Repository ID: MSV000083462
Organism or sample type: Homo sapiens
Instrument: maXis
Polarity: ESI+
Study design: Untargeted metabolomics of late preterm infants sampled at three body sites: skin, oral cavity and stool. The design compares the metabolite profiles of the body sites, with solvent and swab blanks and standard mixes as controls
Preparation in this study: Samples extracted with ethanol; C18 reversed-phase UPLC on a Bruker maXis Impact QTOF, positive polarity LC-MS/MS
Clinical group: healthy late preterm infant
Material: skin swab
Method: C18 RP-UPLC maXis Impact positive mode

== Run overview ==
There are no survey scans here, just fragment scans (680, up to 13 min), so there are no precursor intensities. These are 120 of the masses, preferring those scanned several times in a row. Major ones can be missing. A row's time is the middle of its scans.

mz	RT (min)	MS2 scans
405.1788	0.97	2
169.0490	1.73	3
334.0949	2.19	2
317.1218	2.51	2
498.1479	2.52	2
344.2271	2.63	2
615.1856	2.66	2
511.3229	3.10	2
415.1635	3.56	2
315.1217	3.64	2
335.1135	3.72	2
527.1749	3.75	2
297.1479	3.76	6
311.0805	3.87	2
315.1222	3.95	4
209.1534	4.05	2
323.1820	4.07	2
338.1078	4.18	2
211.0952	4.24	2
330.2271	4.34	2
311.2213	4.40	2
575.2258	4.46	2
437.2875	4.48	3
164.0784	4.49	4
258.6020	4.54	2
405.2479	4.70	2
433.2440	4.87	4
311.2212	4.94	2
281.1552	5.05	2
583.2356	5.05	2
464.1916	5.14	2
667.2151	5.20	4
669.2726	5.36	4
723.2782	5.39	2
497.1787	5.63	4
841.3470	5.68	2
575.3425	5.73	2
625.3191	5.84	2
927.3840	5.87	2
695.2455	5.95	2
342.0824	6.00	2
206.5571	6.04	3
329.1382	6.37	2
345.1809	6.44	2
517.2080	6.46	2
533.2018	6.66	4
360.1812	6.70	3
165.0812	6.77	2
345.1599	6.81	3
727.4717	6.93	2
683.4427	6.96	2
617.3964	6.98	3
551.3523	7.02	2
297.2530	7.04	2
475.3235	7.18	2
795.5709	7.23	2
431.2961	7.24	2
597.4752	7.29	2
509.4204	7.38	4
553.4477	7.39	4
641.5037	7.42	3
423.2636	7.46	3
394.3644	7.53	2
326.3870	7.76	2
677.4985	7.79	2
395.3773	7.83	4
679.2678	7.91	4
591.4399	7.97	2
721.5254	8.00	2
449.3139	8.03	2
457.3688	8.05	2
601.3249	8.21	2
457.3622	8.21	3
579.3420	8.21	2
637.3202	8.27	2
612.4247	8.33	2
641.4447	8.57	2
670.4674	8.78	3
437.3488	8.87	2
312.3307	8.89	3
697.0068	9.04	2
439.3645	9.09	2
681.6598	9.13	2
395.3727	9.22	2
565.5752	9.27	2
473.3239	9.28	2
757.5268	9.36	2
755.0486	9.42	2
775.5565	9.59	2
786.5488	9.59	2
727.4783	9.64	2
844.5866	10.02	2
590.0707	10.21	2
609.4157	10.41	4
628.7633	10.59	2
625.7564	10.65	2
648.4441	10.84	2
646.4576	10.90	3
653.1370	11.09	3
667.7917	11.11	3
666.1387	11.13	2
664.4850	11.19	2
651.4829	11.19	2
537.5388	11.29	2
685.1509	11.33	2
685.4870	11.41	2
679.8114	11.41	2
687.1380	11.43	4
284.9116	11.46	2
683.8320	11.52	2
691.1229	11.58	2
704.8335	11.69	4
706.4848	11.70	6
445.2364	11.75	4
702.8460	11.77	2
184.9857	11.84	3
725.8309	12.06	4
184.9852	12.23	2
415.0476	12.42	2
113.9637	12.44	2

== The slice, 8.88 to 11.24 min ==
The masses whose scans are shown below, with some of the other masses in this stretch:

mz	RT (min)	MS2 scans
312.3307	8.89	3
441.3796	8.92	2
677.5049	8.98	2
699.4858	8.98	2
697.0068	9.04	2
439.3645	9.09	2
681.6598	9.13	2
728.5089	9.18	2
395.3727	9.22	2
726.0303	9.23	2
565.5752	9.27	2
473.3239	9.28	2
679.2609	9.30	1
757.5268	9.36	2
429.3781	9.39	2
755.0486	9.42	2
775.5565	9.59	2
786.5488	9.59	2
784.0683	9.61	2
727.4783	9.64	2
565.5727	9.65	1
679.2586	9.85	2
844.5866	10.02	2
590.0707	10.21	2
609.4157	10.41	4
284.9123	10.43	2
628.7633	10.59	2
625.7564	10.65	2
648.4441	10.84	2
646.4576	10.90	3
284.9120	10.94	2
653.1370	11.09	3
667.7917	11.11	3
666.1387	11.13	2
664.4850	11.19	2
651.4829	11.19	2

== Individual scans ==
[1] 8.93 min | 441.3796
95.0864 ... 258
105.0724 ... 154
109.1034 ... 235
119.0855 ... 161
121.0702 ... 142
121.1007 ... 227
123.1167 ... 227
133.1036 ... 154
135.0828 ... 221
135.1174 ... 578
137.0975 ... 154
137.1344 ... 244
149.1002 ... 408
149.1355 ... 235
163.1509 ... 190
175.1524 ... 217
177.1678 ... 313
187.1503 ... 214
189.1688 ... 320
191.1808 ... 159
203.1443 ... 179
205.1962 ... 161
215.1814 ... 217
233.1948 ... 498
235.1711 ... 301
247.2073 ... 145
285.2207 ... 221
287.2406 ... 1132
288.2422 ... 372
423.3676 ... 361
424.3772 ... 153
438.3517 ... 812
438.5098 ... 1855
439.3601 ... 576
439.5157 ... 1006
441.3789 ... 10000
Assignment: Neutral losses: H2O to 423.3676. Small ions: 137.1344 C10H17+, 95.0864 C7H11+.

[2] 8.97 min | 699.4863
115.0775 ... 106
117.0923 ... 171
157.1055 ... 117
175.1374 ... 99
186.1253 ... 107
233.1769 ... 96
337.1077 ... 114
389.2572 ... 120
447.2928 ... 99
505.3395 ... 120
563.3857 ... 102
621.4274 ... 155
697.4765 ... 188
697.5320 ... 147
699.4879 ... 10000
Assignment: Best ion formula, uncertain: C38H69NO8P+. What was isolated is the M+1 isotope of that ion.

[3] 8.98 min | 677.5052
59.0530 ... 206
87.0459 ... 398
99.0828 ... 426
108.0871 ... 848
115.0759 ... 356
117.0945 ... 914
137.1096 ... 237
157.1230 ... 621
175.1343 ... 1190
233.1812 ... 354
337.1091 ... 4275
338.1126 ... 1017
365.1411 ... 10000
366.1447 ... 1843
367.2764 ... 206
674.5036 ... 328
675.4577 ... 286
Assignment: Best ion formula, uncertain: C37H70N2NaO7+. A better scan would help confirm this.

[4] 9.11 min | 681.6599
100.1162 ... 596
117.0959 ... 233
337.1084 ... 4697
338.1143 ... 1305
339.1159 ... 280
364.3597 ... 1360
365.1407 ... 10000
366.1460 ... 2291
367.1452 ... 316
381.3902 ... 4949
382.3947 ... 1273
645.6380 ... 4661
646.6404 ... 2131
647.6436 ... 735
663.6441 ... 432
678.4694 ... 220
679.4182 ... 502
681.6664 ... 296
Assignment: Best ion formula, uncertain: C42H85N2O4+. A better scan would help confirm this.

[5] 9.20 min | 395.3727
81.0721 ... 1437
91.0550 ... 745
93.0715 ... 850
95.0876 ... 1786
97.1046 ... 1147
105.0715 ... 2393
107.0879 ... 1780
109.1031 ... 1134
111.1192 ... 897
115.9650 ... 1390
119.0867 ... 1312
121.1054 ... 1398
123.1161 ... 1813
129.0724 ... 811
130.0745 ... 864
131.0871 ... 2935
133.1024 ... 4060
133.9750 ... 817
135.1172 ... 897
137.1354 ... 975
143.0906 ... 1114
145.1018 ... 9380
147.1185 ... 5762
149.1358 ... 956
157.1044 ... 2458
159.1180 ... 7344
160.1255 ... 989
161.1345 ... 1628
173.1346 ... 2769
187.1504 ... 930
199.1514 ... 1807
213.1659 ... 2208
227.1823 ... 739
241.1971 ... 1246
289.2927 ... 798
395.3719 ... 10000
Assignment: Best ion formula, uncertain: C29H47+. Likely class: Steroids and steroid derivatives. A better scan would help confirm this.
Fragment ions:
  m/z 91.0550 C7H7+
  m/z 93.0715 C7H9+
  m/z 95.0876 C7H11+
  m/z 105.0715 C8H9+
  m/z 109.1031 C8H13+
  m/z 119.0867 C9H11+
  m/z 123.1161 C9H15+
  m/z 131.0871 C10H11+
  m/z 133.1024 C10H13+
  m/z 135.1172 C10H15+
  m/z 145.1018 C11H13+
  m/z 147.1185 C11H15+
  m/z 159.1180 C12H15+
  m/z 161.1345 C12H17+
  m/z 173.1346 C13H17+
  m/z 187.1504 C14H19+
  m/z 213.1659 C16H21+
  m/z 227.1823 C17H23+
  m/z 241.1971 C18H25+
  m/z 289.2927 C21H37+
  m/z 395.3719 C29H47+ precursor
Possible structures (probability):
  Ikshusterol, CCC(CCC(C)C1CCC2C3C(O)C=C4CC(O)CCC4(C)C3CCC12C)C(C)C as [M+H-2H2O]+ 0.15
  Stigmast-4-ene-3,6-diol, CCC(CCC(C)C1CCC2C3CC(O)C4=CC(O)CCC4(C)C3CCC12C)C(C)C as [M+H-2H2O]+ 0.04
  CCC(CCC(C)C1CCC2C3C=CC4=CC=CCC4(C)C3CCC12C)C(C)C as [M+H]+ 0.03
  something else 0.78

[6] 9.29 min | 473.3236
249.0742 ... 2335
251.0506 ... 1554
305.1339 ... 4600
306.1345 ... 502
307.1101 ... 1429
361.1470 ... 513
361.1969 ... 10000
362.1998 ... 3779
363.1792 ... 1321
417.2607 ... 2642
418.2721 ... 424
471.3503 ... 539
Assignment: Likely formula C29H45O3P ([M+H]+, ion C29H46O3P+). A better scan would help confirm this.
Fragment ions:
  m/z 305.1339 C17H22O3P+
  m/z 361.1969 C21H30O3P+
  m/z 417.2607 C25H38O3P+
Possible structures for C29H45O3P [M+H]+ (probability):
  CC(C)(C)c1ccc(OP(C)(=O)Oc2ccc(C(C)(C)C)cc2C(C)(C)C)c(C(C)(C)C)c1 0.18
  bis(2,4-ditert-butylphenyl) methyl phosphite, COP(Oc1ccc(C(C)(C)C)cc1C(C)(C)C)Oc1ccc(C(C)(C)C)cc1C(C)(C)C 0.10
  Cc1cc(C(C)(C)C)c(OP(O)Oc2ccc(C(C)(C)C)cc2C(C)(C)C)c(C(C)(C)C)c1 0.08
  something else 0.64

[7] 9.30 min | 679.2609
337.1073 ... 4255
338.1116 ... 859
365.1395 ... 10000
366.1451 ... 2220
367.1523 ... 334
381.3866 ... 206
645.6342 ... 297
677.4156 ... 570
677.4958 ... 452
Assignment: Formula candidates: C33H43O15+ 0.41.

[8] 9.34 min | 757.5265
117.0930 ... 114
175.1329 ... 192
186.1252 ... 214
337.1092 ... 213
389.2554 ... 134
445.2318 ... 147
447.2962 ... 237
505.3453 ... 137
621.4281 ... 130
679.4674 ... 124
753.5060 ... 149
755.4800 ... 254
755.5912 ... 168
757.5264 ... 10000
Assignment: Best ion formula, uncertain: C42H75N2NaO6P+. This ion alone may not settle the call.
Fragment ions:
  m/z 117.0930 C6H13O2+
  m/z 175.1329 C9H19O3+
  m/z 186.1252 C11H17NNa+
  m/z 757.5264 C42H75N2NaO6P+ precursor

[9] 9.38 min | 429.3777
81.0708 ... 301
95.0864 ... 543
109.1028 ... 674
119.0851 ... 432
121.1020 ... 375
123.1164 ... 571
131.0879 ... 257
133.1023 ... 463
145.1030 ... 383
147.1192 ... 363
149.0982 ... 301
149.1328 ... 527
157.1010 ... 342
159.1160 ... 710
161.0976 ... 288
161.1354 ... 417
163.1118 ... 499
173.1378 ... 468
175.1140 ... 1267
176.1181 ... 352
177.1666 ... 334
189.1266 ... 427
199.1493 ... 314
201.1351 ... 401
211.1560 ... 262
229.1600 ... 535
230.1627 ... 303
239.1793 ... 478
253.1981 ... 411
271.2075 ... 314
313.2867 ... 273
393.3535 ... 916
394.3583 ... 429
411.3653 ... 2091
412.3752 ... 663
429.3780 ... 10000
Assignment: Likely formula C29H48O2 ([M+H]+, ion C29H49O2+).
Fragment ions:
  m/z 81.0708 C6H9+
  m/z 95.0864 C7H11+
  m/z 109.1028 C8H13+
  m/z 119.0851 C9H11+
  m/z 121.1020 C9H13+
  m/z 123.1164 C9H15+
  m/z 133.1023 C10H13+
  m/z 145.1030 C11H13+
  m/z 149.0982 C10H13O+
  m/z 149.1328 C11H17+
  m/z 157.1010 C12H13+
  m/z 159.1160 C12H15+
  m/z 161.0976 C11H13O+
  m/z 163.1118 C11H15O+
  m/z 175.1140 C12H15O+
  m/z 189.1266 C13H17O+
  m/z 199.1493 C15H19+
  m/z 229.1600 C16H21O+
  m/z 271.2075 C19H27O+
  m/z 313.2867 C23H37+
  m/z 393.3535 C29H45+
  m/z 411.3653 C29H47O+
  m/z 429.3780 C29H49O2+ precursor
Possible structures for C29H48O2 [M+H]+ (probability):
  CCC(CCC(C)C1CCC2C3C(=O)C=C4CC(O)CCC4(C)C3CCC12C)C(C)C 0.23
  6alpha-hydroxystigmast-4-en-3-one, CCC(CCC(C)C1CCC2C3CC(O)C4=CC(=O)CCC4(C)C3CCC12C)C(C)C 0.10
  CCC(CCC(C)C1CCC2C3C(C=O)=C4CC(O)CCC4(C)C3CCC12C)C(C)C 0.05
  something else 0.62

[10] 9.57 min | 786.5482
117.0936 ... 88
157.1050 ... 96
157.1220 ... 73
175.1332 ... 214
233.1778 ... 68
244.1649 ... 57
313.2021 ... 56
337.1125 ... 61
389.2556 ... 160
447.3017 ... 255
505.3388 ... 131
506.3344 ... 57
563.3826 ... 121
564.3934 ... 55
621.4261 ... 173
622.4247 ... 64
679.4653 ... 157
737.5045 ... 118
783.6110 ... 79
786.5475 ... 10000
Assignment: Tentatively the lipid PC O-36:6 (C44H78NO7P, [M+Na]+). This ion alone may not settle the call.
Fragment ions:
  m/z 157.1220 C9H17O2+
  m/z 175.1332 C9H19O3+
  m/z 244.1649 C14H23NNaO+
  m/z 786.5475 C44H78NNaO7P+ precursor

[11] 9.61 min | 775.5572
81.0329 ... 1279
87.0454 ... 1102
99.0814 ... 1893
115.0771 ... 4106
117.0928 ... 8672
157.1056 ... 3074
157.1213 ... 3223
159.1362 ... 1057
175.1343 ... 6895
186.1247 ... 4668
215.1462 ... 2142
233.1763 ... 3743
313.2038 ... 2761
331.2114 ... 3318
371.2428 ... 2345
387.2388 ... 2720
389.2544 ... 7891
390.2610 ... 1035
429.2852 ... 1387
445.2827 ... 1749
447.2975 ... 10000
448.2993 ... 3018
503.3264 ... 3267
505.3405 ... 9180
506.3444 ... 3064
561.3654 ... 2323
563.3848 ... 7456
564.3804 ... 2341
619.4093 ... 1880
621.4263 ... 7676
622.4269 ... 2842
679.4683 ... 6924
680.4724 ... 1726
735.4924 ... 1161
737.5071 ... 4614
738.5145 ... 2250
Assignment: Small ions: 117.0928 C6H13O2+, 115.0771 C6H11O2+, 87.0454 C4H7O2+.

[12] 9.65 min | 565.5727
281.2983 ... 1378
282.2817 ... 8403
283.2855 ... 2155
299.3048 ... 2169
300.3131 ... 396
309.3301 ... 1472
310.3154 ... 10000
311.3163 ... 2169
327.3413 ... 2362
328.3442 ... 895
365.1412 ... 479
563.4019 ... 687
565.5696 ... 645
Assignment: The ion is C36H73N2O2+.
Fragment ions:
  m/z 281.2983 C18H37N2+
  m/z 282.2817 C18H36NO+
  m/z 299.3048 C18H39N2O+
  m/z 309.3301 C20H41N2+
  m/z 327.3413 C20H43N2O+
  m/z 565.5696 C36H73N2O2+ precursor

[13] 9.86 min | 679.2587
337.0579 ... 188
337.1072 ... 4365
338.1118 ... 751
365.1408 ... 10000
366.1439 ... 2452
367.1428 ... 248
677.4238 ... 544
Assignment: Formula candidates: C33H43O15+ 0.41; C31H44NaO15+ 0.11.

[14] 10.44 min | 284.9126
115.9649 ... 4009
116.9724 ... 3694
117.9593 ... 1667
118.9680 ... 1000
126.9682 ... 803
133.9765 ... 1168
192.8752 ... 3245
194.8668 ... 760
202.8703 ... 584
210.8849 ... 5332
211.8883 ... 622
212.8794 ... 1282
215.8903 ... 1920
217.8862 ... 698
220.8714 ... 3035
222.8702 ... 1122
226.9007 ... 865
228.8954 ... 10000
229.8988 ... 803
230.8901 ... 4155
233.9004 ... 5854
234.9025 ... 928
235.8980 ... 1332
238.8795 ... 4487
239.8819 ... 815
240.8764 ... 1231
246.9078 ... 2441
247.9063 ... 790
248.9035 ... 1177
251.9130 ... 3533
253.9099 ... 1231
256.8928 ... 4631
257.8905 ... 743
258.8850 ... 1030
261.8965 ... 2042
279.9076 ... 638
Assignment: Reads as inorganic or metal-containing ion.

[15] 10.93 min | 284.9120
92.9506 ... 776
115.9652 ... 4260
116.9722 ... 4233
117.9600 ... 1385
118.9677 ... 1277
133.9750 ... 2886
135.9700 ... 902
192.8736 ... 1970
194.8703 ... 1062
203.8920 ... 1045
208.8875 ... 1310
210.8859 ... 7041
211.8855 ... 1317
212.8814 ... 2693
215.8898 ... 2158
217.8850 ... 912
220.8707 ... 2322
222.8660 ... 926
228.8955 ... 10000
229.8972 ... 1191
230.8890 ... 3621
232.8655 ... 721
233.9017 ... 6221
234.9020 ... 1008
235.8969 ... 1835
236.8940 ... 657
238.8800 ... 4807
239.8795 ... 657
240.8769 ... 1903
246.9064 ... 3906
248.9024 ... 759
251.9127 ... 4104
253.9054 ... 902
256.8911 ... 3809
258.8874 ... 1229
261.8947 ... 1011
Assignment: Reads as inorganic or metal-containing ion.

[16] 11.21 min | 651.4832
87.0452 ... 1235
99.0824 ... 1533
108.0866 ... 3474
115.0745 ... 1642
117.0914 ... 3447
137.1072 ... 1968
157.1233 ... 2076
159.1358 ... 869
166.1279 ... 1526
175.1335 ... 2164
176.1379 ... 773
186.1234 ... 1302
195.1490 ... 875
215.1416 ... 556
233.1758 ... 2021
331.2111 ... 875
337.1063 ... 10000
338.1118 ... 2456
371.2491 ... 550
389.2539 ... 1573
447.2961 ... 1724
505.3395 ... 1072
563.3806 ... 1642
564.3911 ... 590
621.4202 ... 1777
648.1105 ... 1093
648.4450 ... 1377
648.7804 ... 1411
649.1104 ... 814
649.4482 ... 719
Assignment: Small ions: 99.0824 C6H11O+, 87.0452 C4H7O2+.

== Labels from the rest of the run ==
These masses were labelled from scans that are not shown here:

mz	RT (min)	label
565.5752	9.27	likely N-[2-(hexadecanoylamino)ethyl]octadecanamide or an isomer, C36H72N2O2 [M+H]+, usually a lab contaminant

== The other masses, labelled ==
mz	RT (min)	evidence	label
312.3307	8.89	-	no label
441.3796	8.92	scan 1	no label
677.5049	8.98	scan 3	tentatively C37H70N2NaO7+
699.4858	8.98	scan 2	perhaps an isotope peak of C38H69NO8P+
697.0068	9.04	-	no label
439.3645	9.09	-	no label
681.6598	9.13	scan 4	tentatively C42H85N2O4+
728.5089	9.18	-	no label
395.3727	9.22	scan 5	tentatively C29H47+
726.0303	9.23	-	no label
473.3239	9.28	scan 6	probably C29H45O3P [M+H]+
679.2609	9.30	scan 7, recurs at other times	no label (perhaps background, or a peak's tail)
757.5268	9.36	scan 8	tentatively C42H75N2NaO6P+
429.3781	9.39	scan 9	probably C29H48O2 [M+H]+
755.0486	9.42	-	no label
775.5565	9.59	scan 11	no label
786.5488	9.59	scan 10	tentatively PC O-36:6, C44H78NO7P [M+Na]+
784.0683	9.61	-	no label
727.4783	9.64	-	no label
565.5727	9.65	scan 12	C36H73N2O2+
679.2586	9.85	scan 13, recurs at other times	no label (perhaps background, or a peak's tail)
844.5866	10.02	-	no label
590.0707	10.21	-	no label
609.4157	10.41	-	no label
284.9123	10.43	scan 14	probably an inorganic or metal-containing ion
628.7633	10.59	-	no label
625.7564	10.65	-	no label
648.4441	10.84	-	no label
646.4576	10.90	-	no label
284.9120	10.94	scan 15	probably an inorganic or metal-containing ion
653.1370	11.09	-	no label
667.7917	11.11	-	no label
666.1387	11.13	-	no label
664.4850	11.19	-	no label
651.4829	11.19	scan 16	no label